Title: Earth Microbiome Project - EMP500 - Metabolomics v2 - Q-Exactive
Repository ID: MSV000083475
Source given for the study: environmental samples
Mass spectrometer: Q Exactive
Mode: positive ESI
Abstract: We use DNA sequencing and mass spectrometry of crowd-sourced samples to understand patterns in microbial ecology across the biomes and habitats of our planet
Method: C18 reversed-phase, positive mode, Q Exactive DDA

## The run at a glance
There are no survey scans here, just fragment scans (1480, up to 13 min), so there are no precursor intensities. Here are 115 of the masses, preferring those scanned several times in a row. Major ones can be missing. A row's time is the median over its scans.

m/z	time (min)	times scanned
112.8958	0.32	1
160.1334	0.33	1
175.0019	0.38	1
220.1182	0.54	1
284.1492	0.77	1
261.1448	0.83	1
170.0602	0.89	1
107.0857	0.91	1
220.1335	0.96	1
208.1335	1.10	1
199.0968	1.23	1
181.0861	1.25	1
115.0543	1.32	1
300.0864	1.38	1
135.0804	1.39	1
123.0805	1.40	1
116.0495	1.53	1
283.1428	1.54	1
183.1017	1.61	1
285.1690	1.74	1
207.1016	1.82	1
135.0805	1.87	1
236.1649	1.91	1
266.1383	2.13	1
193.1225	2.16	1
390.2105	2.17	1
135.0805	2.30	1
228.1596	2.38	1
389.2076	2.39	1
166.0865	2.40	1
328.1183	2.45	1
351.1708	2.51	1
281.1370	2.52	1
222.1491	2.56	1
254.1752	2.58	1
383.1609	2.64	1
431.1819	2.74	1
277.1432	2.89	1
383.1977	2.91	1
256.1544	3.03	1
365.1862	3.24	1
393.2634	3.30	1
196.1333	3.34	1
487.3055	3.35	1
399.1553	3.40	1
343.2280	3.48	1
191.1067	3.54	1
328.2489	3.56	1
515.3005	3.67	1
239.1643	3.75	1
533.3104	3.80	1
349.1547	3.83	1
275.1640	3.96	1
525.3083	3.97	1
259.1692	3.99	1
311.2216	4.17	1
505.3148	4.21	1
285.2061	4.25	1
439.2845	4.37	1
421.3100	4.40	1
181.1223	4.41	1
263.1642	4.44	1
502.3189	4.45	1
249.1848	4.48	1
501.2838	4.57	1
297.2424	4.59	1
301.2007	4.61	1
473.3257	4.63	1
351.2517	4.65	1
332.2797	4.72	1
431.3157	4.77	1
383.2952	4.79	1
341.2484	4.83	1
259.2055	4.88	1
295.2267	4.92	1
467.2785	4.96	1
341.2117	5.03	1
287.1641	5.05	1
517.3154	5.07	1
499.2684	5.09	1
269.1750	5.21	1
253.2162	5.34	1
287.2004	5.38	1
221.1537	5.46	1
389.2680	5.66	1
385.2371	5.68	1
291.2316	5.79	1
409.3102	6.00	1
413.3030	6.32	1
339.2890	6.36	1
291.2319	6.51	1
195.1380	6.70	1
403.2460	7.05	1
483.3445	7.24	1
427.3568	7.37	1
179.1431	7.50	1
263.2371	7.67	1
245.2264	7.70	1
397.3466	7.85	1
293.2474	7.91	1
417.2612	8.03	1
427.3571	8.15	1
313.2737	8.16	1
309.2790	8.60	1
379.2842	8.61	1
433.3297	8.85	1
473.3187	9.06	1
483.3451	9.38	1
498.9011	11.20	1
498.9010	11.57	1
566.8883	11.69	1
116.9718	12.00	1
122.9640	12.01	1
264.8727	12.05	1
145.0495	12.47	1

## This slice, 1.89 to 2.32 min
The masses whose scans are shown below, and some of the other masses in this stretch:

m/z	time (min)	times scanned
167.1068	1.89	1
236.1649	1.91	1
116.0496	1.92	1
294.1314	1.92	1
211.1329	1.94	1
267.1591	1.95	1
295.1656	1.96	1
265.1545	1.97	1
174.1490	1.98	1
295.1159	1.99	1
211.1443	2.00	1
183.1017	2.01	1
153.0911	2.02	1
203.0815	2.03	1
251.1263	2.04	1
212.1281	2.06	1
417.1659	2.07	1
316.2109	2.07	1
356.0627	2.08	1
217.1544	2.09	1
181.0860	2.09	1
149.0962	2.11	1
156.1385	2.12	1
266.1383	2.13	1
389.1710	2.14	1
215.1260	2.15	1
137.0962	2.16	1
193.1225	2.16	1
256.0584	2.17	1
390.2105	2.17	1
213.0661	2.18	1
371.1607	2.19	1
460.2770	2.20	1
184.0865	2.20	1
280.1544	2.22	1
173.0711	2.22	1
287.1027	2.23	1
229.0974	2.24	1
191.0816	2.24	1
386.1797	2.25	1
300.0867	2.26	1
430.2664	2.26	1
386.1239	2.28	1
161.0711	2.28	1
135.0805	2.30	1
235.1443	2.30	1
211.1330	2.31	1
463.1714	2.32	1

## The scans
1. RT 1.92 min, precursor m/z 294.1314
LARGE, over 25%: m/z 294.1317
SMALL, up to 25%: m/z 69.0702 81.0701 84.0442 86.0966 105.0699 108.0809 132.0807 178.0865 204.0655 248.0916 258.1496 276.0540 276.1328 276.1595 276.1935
Composition C13H21NNaO5+; not identified further. This ion alone may not settle the call.

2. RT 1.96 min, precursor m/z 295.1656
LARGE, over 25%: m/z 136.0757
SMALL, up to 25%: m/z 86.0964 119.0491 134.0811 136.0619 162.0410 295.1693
C15H22N2O4, [M+H]+: H-Tyr-Ile-OH or an isomer (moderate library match). CCC(C)C(NC(=O)C(N)Cc1ccc(O)cc1)C(=O)O The spectrum does not separate it from H-Tyr-Leu-OH (CC(C)CC(NC(=O)C(N)Cc1ccc(O)cc1)C(=O)O). Class: Organic acids and derivatives > Carboxylic acids and derivatives.
Annotated peaks:
86.0964: C5H12N+
119.0491: C8H7O+ loss of C7H16N2O3
136.0757: C8H10NO+ loss of C7H13NO3

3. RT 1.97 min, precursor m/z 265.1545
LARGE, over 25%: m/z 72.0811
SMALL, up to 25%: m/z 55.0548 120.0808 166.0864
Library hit: Valylphenylalanine; C14H20N2O3; [M+H]+; CC(C)C(N)C(=O)NC(Cc1ccccc1)C(=O)O.
Annotated peaks:
55.0548: C4H7+
72.0811: C4H10N+ valine immonium
120.0808: C8H10N+ phenylalanine immonium
166.0864: C9H12NO2+ (*NC(Cc1ccccc1)C(=O)O)

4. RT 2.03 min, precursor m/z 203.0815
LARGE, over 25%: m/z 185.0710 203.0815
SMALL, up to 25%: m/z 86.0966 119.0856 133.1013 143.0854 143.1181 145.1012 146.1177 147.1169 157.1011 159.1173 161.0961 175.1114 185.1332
C11H11N2O2+; most likely C11H10N2O2 as [M+H]+. No structure assigned.
Annotated peaks:
119.0856: C9H11+ loss of C2N2O2
185.0710: C11H9N2O+ loss of H2O
203.0815: precursor
Candidates for C11H10N2O2 [M+H]+, with the chance of each:
Vasicinone, O=c1c2ccccc2nc2n1CCC2O, p=0.36
3-(4-methyl-3-pyridinyl)-1H-pyrrole-2-carboxylic acid, Cc1ccncc1-c1cc[nH]c1C(=O)O, p=0.09
none of these, p=0.55

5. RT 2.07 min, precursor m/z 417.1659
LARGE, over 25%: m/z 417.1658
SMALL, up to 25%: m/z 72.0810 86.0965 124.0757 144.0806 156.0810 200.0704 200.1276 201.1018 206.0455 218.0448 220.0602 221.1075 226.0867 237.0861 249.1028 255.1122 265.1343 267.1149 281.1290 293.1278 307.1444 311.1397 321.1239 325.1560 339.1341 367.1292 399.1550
Ion formula probably C21H25N2O7+.
Annotated peaks:
72.0810: C4H10N+
86.0965: C5H12N+
124.0757: C7H10NO+
144.0806: C10H10N+
156.0810: C11H10N+
200.0704: C12H10NO2+
200.1276: C10H18NO3+
201.1018: C12H13N2O+
206.0455: C10H8NO4+
218.0448: C11H8NO4+ loss of C10H17NO3
220.0602: C11H10NO4+ loss of C10H15NO3
221.1075: C15H13N2+ loss of C6H12O7
226.0867: C14H12NO2+ loss of C7H13NO5
237.0861: C11H13N2O4+ loss of C10H12O3
249.1028: C16H13N2O+ loss of C5H12O6
255.1122: C15H15N2O2+ loss of C6H10O5
265.1343: C17H17N2O+ loss of C4H8O6
281.1290: C17H17N2O2+ loss of C4H8O5
293.1278: C18H17N2O2+ loss of C3H8O5
307.1444: C19H19N2O2+ loss of C2H6O5
311.1397: C18H19N2O3+ loss of C3H6O4
321.1239: C19H17N2O3+
339.1341: C19H19N2O4+ loss of C2H6O3
367.1292: C20H19N2O5+
399.1550: C21H23N2O6+ loss of H2O
417.1658: precursor

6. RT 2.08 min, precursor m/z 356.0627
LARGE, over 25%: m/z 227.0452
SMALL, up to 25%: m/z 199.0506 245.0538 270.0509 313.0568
Losses from the precursor: HNCO to 313.0568. Formula: undetermined. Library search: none.

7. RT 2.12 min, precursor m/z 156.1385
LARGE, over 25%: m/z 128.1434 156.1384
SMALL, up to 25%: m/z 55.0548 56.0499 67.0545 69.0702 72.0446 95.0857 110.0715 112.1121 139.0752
C9H18NO+; most likely C9H17NO as [M+H]+. No structure assigned.
Annotated peaks:
55.0548: C4H7+ loss of C5H11NO
56.0499: C3H6N+ loss of C6H12O
67.0545: C5H7+ loss of C4H11NO
69.0702: C5H9+ loss of C4H9NO
72.0446: C3H6NO+ loss of C6H12
95.0857: C7H11+ loss of C2H7NO
112.1121: C7H14N+ loss of C2H4O
128.1434: C8H18N+ loss of CO
156.1384: precursor

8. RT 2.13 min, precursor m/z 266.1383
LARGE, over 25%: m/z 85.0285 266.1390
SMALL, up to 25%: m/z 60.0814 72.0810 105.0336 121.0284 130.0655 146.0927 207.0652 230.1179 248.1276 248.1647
Composition C14H20NO4+; not identified further. Likely class: Benzene and substituted derivatives.
Annotated peaks:
60.0814: C3H10N+
72.0810: C4H10N+ loss of C10H10O4
85.0285: C4H5O2+ loss of C10H15NO2
105.0336: C7H5O+ loss of C7H15NO3
121.0284: C7H5O2+ loss of C7H15NO2
130.0655: C9H8N+ loss of C5H12O4
207.0652: C11H11O4+ loss of C3H9N
230.1179: C14H16NO2+ loss of 2 H2O
248.1276: C14H18NO3+ loss of H2O
266.1390: precursor

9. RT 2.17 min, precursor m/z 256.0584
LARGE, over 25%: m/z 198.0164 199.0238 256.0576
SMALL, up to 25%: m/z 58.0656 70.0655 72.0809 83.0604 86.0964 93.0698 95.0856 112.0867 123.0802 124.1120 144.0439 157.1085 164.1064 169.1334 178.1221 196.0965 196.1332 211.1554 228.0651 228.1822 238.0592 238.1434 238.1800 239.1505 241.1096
Composition C12H11NNaO4+; not identified further. This ion alone may not settle the call.
Annotated peaks:
70.0655: C4H8N+ loss of C8H3NaO4
93.0698: C7H9+ loss of C5H2NNaO4
144.0439: C9H6NO+ loss of C3H5NaO3
198.0164: C9H5NNaO3+ loss of C3H6O
199.0238: C9H6NNaO3+•
256.0576: precursor

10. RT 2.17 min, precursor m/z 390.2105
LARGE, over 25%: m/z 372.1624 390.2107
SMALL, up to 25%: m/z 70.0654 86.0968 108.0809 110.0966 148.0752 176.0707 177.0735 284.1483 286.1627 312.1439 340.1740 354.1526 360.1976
Low-mass fragments fit 110.0966 C7H12N+, 70.0654 C4H8N+. Formula: undetermined. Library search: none.

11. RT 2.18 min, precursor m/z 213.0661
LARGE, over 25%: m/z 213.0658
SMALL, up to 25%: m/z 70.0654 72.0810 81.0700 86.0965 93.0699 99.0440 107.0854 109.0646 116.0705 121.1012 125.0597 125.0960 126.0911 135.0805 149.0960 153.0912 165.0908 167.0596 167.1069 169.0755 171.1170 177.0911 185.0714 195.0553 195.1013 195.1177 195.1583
Composition C12H9N2O2+; not identified further. A better scan would help confirm this.

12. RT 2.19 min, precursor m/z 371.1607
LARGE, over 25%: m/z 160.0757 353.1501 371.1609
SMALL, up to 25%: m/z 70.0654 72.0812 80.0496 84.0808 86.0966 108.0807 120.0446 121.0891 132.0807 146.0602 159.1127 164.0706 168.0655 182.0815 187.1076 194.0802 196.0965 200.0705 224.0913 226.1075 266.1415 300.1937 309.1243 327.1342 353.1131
C20H23N2O5+; most likely C20H22N2O5 as [M+H]+. No structure assigned.
Annotated peaks:
70.0654: C4H8N+
72.0812: C4H10N+
80.0496: C5H6N+
84.0808: C5H10N+
86.0966: C5H12N+
108.0807: C7H10N+
120.0446: C7H6NO+
132.0807: C9H10N+
146.0602: C9H8NO+
160.0757: C10H10NO+
164.0706: C9H10NO2+
168.0655: C8H10NO3+
182.0815: C9H12NO3+ loss of C11H11NO2
187.1076: C8H15N2O3+ loss of C12H8O2
196.0965: C10H14NO3+ loss of C10H9NO2
200.0705: C12H10NO2+ loss of C8H13NO3
224.0913: C11H14NO4+ loss of C9H9NO
226.1075: C11H16NO4+ loss of C9H7NO
266.1415: C17H18N2O+•
309.1243: C18H17N2O3+ loss of C2H6O2
327.1342: C18H19N2O4+ loss of C2H4O
353.1501: C20H21N2O4+ loss of H2O
371.1609: precursor

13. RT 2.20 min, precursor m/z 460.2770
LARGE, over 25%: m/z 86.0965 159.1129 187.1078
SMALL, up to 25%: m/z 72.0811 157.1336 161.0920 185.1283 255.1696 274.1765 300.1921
C20H38N5O7+; most likely C20H37N5O7 as [M+H]+. No structure assigned. Likely class: Carboxylic acids and derivatives.
Annotated peaks:
72.0811: C4H10N+
86.0965: C5H12N+
157.1336: C8H17N2O+
161.0920: C6H13N2O3+
185.1283: C9H17N2O2+
187.1078: C8H15N2O3+
255.1696: C13H23N2O3+
274.1765: C12H24N3O4+ loss of C8H14N2O3
300.1921: C14H26N3O4+ loss of C6H12N2O3
Candidates for C20H37N5O7 [M+H]+, with the chance of each:
CCC(C)C(NC(=O)C(NC(=O)C(N)CO)C(C)C)C(=O)NC(C)C(=O)NC(C)C(=O)O (in silico), p=0.11
none of these, p=0.89

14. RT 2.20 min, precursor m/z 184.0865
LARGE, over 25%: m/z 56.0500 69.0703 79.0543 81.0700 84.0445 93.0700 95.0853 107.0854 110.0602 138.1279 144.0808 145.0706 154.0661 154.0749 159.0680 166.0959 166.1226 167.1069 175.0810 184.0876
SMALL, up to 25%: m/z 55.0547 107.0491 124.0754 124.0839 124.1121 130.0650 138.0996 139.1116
Losses from the precursor: CH2O to 154.0749. Low-mass fragments fit 130.0650 C9H8N+, 107.0854 C8H11+, 107.0491 C7H7O+, 95.0853 C7H11+, 93.0700 C7H9+, 81.0700 C6H9+, 79.0543 C6H7+, 56.0500 C3H6N+, 55.0547 C4H7+. Commonly read as 130.0650 (indole methylene), though other structures fit. Formula: undetermined. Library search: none.

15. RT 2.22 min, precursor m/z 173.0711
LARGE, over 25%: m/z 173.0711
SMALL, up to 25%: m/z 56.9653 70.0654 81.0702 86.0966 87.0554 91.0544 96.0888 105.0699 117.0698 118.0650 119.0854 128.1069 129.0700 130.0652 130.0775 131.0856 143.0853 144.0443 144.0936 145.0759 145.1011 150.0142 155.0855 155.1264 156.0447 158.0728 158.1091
C10H9N2O+; most likely C10H8N2O as [M+H]+. No structure assigned.

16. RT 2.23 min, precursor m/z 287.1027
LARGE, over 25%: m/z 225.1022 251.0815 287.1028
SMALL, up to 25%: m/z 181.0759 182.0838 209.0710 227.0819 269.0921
C15H15N2O4+; most likely C15H14N2O4 as [M+H]+. No structure assigned.
Annotated peaks:
181.0759: C12H9N2+ loss of C3H6O4
182.0838: C12H10N2+•
209.0710: C13H9N2O+ loss of C2H6O3
225.1022: C14H13N2O+ loss of CH2O3
227.0819: C13H11N2O2+ loss of C2H4O2
251.0815: C15H11N2O2+ loss of 2 H2O
269.0921: C15H13N2O3+ loss of H2O
287.1028: precursor
Candidates for C15H14N2O4 [M+H]+, with the chance of each:
O=C(O)CC(O)C(O)c1nccc2c1[nH]c1ccccc12 (in silico), p=0.07
COc1ccc2c(c1)[nH]c1c(C(O)CC(=O)O)nccc12 (in silico), p=0.03
none of these, p=0.90

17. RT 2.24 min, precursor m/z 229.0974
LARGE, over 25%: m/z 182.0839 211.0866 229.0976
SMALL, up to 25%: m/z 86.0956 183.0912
C13H13N2O2+; most likely C13H12N2O2 as [M+H]+. No structure assigned.
Annotated peaks:
182.0839: C12H10N2+•
183.0912: C12H11N2+ loss of CH2O2
211.0866: C13H11N2O+ loss of H2O
229.0976: precursor
Candidates for C13H12N2O2 [M+H]+, with the chance of each:
2-(2-aminoanilino)benzoic acid, Nc1ccccc1Nc1ccccc1C(=O)O, p=0.18
1-(9H-pyrido[3,4-b]indol-1-yl)ethane-1,2-diol, OCC(O)c1nccc2c1[nH]c1ccccc12, p=0.09
9-amino-1,2-dihydroacridine-1,2-diol, Nc1c2c(nc3ccccc13)C=CC(O)C2O, p=0.09
none of these, p=0.64

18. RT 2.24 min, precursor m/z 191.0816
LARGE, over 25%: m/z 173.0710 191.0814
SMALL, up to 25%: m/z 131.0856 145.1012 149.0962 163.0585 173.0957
C10H11N2O2+; most likely C10H10N2O2 as [M+H]+. No structure assigned.
Annotated peaks:
173.0710: C10H9N2O+ loss of H2O
191.0814: precursor
Candidates for C10H10N2O2 [M+H]+, with the chance of each:
2-[(1S)-1-hydroxyethyl]-1H-quinazolin-4-one, CC(O)c1nc(O)c2ccccc2n1, p=0.12
O=c1[nH]c2cccc3c2n1CCC3O, p=0.06
2-hydroxy-2,3-dihydro-1H-pyrazolo[1,2-a]indazol-5-one, O=c1c2ccccc2n2n1CC(O)C2, p=0.04
none of these, p=0.78

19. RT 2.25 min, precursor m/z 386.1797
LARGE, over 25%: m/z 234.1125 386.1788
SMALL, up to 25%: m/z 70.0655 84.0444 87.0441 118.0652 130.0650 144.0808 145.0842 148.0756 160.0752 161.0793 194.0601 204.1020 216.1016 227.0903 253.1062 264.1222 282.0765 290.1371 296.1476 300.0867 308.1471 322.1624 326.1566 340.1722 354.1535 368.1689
Losses from the precursor: H2O to 368.1689, CH4O to 354.1535, CH2O2 + H2O to 322.1624. Low-mass fragments fit 144.0808 C10H10N+, 130.0650 C9H8N+, 118.0652 C8H8N+, 87.0441 C4H7O2+, 84.0444 C4H6NO+, 70.0655 C4H8N+. Commonly read as 130.0650 (indole methylene), though other structures fit. Formula: undetermined. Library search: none.

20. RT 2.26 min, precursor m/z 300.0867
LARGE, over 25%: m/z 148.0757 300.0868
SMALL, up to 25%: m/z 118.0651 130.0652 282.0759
Ion formula probably C16H14NO5+. This ion alone may not settle the call.
Annotated peaks:
118.0651: C8H8N+ loss of C8H6O5
130.0652: C9H8N+ loss of C7H6O5
148.0757: C9H10NO+ loss of C7H4O4
282.0759: C16H12NO4+ loss of H2O
300.0868: precursor

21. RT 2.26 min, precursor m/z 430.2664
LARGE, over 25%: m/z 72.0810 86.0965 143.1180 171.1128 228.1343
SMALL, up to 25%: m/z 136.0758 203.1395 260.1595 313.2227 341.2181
C19H36N5O6+; most likely C19H35N5O6 as [M+H]+. No structure assigned. Likely class: Carboxylic acids and derivatives.
Annotated peaks:
72.0810: C4H10N+
86.0965: C5H12N+
136.0758: C8H10NO+
143.1180: C7H15N2O+
171.1128: C8H15N2O2+
203.1395: C9H19N2O3+
228.1343: C10H18N3O3+
313.2227: C15H29N4O3+ loss of C4H7NO3
341.2181: C16H29N4O4+ loss of C3H7NO2

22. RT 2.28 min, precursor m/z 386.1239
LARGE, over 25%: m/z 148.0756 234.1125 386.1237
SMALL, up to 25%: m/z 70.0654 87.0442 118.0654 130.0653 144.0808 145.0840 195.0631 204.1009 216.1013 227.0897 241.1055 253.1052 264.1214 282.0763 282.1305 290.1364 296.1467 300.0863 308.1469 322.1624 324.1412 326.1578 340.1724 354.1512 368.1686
Low-mass fragments fit 144.0808 C10H10N+, 130.0653 C9H8N+, 118.0654 C8H8N+, 87.0442 C4H7O2+, 70.0654 C4H8N+. Commonly read as 130.0653 (indole methylene), though other structures fit. Formula: undetermined. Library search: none.

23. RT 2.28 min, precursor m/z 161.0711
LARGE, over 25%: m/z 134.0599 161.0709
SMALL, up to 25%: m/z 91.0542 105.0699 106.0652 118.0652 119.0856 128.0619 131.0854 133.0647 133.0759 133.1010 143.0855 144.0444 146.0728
C9H9N2O+; most likely C9H8N2O as [M+H]+. No structure assigned.
Annotated peaks:
91.0542: C7H7+ loss of C2H2N2O
105.0699: C8H9+ loss of CN2O
106.0652: C7H8N+ loss of C2HNO
118.0652: C8H8N+ loss of HNCO
133.0759: C8H9N2+ loss of CO
134.0599: C8H8NO+ loss of HCN
144.0444: C9H6NO+ loss of NH3
161.0709: precursor

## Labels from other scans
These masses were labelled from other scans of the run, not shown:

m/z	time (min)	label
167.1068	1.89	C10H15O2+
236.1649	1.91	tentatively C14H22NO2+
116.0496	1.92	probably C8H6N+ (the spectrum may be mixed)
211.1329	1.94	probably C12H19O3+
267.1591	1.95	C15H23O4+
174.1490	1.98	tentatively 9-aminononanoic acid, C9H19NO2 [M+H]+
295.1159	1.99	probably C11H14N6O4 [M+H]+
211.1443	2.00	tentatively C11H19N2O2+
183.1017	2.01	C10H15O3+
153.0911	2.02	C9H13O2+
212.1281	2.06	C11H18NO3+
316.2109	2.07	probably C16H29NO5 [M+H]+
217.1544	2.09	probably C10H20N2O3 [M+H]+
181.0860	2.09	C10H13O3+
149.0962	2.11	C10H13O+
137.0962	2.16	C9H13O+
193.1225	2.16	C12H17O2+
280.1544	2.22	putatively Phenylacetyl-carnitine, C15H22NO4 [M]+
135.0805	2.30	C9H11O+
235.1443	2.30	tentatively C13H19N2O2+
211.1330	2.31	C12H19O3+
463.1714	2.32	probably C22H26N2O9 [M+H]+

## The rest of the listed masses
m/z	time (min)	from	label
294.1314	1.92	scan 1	probably C13H21NNaO5+
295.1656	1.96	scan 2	tentatively H-Tyr-Ile-OH or an isomer, C15H22N2O4 [M+H]+
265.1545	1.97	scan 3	putatively Valylphenylalanine, C14H20N2O3 [M+H]+
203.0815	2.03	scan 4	probably C11H10N2O2 [M+H]+
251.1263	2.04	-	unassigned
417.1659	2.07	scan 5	tentatively C21H25N2O7+
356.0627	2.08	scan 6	unassigned
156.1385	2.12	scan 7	probably C9H17NO [M+H]+
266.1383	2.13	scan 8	C14H20NO4+
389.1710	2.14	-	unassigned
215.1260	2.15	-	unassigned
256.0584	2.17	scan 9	probably C12H11NNaO4+
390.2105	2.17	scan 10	unassigned
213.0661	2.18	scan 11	probably C12H9N2O2+
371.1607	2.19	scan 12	probably C20H22N2O5 [M+H]+
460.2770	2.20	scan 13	probably C20H37N5O7 [M+H]+
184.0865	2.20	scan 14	unassigned
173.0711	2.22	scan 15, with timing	probably [M+H-H2O]+ of the molecule that gives 191.0816 (C10H10N2O2)
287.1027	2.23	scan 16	probably C15H14N2O4 [M+H]+
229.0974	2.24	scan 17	probably C13H12N2O2 [M+H]+
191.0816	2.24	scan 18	probably C10H10N2O2 [M+H]+
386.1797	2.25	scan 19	unassigned
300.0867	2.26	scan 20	tentatively C16H14NO5+
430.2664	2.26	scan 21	probably C19H35N5O6 [M+H]+
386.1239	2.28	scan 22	unassigned
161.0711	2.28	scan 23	probably C9H8N2O [M+H]+

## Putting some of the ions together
- At 2.24 min, 2 masses probably come from one molecule, C10H10N2O2: 191.0816 [M+H]+ and 173.0711 [M+H-H2O]+.